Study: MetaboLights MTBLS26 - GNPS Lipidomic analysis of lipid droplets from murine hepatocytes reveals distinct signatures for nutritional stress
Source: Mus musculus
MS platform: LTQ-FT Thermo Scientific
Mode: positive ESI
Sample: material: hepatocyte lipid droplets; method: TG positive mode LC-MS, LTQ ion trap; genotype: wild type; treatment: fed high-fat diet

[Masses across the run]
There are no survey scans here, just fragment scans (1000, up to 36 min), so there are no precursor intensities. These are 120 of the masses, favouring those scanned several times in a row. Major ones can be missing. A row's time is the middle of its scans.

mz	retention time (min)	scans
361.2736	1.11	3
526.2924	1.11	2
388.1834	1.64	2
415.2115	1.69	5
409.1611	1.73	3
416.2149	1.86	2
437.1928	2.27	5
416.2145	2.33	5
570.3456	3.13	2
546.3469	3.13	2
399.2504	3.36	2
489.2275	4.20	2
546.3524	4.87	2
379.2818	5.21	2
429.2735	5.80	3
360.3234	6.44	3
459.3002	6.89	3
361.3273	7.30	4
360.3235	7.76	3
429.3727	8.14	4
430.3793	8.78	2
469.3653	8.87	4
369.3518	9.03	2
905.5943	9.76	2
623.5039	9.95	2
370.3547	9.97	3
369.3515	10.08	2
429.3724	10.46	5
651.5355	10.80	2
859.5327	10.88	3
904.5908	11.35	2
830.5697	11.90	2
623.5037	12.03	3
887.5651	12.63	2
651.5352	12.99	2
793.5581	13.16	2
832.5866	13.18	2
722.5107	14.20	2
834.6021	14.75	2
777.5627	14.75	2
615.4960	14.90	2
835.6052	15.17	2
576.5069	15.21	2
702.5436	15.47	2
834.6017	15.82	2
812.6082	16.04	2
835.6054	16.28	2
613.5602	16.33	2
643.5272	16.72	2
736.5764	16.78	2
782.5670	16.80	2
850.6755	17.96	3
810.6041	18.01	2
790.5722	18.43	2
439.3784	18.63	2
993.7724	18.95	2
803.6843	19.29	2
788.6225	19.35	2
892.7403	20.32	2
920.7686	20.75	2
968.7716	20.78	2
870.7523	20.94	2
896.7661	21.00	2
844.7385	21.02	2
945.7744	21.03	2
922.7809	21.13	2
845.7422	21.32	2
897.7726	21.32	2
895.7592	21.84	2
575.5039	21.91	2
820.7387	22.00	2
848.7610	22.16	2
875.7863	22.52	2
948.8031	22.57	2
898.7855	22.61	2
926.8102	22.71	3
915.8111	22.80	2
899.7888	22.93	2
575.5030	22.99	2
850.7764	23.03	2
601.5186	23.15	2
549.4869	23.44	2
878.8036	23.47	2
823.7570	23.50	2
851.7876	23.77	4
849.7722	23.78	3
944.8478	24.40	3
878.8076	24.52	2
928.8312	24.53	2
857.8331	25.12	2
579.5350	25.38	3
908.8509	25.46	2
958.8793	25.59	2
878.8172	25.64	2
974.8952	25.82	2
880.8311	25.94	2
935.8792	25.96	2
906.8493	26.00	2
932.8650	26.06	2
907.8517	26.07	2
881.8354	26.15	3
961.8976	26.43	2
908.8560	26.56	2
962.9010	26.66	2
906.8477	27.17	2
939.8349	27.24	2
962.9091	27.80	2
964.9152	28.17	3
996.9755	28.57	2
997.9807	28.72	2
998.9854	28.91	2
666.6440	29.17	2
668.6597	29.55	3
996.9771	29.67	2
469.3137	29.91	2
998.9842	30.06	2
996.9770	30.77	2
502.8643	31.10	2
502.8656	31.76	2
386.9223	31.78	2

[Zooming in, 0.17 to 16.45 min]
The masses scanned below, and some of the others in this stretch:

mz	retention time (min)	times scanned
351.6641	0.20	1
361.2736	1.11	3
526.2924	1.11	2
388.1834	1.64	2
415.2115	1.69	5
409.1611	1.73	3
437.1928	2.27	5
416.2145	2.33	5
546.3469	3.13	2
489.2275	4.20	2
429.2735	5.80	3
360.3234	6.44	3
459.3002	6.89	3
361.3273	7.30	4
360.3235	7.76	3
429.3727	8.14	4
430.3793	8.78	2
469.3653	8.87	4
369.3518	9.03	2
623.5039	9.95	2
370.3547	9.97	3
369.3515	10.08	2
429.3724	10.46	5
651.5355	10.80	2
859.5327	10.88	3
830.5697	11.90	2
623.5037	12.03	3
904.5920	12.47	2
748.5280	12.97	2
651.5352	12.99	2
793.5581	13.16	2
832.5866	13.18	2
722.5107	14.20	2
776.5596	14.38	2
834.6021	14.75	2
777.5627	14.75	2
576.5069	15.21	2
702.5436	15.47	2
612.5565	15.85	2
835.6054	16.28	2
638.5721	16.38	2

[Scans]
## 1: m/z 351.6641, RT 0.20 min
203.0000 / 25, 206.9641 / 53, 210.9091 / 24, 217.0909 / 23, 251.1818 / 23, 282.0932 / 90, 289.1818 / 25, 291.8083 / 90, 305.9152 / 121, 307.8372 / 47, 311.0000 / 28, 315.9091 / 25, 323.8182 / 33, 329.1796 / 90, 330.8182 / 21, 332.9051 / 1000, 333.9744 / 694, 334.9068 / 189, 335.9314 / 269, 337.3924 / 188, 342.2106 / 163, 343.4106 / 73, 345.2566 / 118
Reads as inorganic or metal-containing ion.

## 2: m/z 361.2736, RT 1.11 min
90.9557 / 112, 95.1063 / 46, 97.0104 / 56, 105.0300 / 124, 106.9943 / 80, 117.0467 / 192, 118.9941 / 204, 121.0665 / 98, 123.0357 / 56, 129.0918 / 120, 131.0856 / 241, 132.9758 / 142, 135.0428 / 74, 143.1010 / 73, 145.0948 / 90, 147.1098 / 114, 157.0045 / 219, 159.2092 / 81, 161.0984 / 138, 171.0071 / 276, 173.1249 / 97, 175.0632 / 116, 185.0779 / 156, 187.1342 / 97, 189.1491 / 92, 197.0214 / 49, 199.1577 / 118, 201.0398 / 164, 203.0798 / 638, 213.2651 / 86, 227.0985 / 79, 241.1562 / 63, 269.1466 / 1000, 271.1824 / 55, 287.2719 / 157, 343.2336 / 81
Ion formula probably C23H37O3+. Much of the strong signal is not assigned to this ion.

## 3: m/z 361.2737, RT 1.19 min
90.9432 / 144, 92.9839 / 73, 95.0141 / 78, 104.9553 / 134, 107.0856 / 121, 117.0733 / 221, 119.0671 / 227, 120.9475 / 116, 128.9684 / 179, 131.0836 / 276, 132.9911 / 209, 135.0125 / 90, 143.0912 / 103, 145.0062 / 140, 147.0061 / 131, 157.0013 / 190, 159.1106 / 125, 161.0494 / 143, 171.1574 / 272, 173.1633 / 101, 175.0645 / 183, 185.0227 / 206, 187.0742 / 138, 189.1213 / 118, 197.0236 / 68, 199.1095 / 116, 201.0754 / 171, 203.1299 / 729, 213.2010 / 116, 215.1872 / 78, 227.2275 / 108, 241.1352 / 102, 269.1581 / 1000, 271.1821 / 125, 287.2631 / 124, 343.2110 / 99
Ion formula probably C23H37O3+. A better scan would help confirm this. Much of the strong signal is not assigned to this ion.

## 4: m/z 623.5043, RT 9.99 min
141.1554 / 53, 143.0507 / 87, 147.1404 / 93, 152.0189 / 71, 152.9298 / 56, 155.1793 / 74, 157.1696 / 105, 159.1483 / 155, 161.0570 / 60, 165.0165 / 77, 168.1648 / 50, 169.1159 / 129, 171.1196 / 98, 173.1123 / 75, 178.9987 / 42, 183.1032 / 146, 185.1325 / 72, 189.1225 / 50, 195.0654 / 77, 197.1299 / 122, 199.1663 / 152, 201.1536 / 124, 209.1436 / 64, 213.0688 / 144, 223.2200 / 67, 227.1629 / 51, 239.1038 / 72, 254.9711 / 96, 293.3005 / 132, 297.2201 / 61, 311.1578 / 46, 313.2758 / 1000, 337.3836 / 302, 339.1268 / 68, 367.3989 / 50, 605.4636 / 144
Ion formula probably C41H67O4+.
Annotated peaks: 143.0507 C10H7O+; 155.1793 C11H23+; 183.1032 C10H15O3+; 185.1325 C14H17+; 195.0654 C10H11O4+; 213.0688 C17H9+; 227.1629 C13H23O3+; 297.2201 C21H29O+; 313.2758 C19H37O3+; 337.3836 C24H49+

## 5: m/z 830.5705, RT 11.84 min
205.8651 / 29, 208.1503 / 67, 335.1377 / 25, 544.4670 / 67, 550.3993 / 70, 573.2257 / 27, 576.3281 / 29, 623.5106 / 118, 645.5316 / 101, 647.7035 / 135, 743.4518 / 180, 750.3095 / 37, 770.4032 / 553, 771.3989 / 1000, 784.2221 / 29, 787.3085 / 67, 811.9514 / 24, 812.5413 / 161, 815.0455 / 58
Ion formula probably C48H81NO8P+. A better scan would help confirm this. Much of the strong signal is not assigned to this ion.

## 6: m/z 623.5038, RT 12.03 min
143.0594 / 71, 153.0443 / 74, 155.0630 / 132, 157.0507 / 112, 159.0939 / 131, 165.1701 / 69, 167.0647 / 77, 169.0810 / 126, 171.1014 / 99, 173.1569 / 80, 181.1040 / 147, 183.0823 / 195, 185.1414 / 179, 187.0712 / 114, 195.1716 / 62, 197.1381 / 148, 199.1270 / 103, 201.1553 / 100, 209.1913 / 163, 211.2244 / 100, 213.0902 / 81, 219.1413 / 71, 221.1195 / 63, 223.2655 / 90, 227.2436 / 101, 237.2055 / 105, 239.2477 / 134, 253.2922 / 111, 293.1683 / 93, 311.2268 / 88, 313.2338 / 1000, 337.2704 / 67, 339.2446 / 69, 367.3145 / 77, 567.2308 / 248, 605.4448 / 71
Ion formula probably C41H67O4+. A better scan would help confirm this. Much of the strong signal is not assigned to this ion.

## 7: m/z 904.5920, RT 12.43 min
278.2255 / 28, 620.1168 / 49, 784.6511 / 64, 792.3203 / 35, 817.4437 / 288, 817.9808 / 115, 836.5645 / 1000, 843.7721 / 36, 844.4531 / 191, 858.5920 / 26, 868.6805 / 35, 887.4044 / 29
Ion formula probably C47H87NO13P+.
Annotated peaks: 836.5645 C43H83NO12P+

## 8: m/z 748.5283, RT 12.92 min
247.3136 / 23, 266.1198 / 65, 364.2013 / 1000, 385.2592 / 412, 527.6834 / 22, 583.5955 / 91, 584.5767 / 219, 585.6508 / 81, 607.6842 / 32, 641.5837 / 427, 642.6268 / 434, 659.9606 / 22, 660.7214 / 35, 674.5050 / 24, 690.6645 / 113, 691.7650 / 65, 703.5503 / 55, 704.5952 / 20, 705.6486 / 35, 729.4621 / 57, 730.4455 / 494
Ion formula probably C43H75NO7P+. Another ion of the same compound would help confirm this.

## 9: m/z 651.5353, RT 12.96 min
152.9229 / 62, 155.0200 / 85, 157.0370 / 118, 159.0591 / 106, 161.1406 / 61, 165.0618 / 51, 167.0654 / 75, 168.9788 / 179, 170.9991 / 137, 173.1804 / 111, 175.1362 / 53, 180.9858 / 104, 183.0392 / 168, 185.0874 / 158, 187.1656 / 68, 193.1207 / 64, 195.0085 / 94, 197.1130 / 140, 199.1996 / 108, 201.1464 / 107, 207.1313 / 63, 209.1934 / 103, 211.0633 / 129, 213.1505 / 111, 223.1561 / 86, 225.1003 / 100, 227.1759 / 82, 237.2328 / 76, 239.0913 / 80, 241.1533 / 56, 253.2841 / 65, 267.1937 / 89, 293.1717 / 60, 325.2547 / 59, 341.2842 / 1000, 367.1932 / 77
Ion formula probably C43H71O4+. A better scan would help confirm this. Much of the strong signal is not assigned to this ion.

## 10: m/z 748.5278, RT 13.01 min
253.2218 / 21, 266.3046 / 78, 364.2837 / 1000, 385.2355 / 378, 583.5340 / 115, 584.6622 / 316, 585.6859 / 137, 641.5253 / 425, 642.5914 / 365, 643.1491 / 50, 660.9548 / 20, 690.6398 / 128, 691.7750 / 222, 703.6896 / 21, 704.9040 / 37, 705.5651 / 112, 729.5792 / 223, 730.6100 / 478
Ion formula probably C43H75NO7P+. Another ion of the same compound would help confirm this.

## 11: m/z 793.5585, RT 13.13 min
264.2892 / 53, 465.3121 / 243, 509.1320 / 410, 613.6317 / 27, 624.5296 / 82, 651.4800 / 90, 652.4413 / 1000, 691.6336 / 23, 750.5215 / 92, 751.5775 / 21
Ion formula probably C45H79NO8P+. What was isolated is the M+1 isotope of that ion.

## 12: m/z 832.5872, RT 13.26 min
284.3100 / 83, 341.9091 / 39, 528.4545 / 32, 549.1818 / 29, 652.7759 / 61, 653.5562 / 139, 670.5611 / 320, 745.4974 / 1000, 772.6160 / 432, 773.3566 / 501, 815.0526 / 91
Ion formula probably C46H84NNaO8P+. Another ion of the same compound would help confirm this.

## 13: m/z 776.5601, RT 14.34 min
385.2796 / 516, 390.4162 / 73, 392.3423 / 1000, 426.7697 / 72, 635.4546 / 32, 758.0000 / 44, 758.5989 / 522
Ion formula probably C45H79NO7P+.

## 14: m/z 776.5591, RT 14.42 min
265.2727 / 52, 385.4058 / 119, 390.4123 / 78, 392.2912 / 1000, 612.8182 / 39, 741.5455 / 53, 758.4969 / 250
Ion formula probably C45H79NO7P+.
Annotated peaks: 385.4058 C25H53O2+; 390.4123 C27H52N+

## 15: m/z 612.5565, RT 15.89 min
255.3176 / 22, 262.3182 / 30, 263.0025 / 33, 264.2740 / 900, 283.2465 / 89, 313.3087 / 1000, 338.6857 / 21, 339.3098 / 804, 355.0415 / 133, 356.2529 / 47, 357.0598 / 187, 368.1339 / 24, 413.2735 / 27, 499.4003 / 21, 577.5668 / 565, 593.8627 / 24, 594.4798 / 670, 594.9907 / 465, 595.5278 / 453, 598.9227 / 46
Ion formula probably C37H74NO5+. A better scan would help confirm this. Much of the strong signal is not assigned to this ion.

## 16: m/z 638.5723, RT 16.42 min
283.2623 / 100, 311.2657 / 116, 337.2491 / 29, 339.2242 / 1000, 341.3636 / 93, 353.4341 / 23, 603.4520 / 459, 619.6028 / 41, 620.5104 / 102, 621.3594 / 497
Ion formula probably C39H76NO5+. Much of the strong signal is not assigned to this ion.

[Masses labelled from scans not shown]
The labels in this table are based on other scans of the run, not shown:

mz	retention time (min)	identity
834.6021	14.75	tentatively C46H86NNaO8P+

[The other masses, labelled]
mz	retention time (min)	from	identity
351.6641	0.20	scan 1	probably an inorganic or metal-containing ion
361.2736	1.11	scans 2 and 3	tentatively C23H37O3+ (the spectrum may be mixed)
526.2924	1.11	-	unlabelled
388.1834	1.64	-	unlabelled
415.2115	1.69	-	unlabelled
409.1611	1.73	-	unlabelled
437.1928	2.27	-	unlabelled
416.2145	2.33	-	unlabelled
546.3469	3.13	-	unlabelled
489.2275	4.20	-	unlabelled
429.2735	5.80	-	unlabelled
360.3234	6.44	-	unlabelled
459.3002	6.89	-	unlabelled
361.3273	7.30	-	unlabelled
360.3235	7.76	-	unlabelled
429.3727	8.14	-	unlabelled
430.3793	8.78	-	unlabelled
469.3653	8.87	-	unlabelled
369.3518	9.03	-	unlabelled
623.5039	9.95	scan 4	tentatively C41H67O4+
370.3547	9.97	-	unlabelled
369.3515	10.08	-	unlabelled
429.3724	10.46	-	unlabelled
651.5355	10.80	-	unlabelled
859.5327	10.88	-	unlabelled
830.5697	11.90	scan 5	tentatively C48H81NO8P+ (the spectrum may be mixed)
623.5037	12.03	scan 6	tentatively C41H67O4+ (the spectrum may be mixed)
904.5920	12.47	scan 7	tentatively C47H87NO13P+
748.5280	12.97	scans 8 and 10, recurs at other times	tentatively C43H75NO7P+ (perhaps background, or a peak's tail)
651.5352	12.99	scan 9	tentatively C43H71O4+ (the spectrum may be mixed)
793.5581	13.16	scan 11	perhaps an isotope peak of C45H79NO8P+
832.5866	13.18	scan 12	tentatively C46H84NNaO8P+
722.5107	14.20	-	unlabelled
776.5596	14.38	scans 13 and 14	tentatively C45H79NO7P+
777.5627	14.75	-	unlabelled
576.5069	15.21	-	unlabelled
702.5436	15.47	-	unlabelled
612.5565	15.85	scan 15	tentatively C37H74NO5+ (the spectrum may be mixed)
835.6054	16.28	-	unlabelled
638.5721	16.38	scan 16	tentatively C39H76NO5+ (the spectrum may be mixed)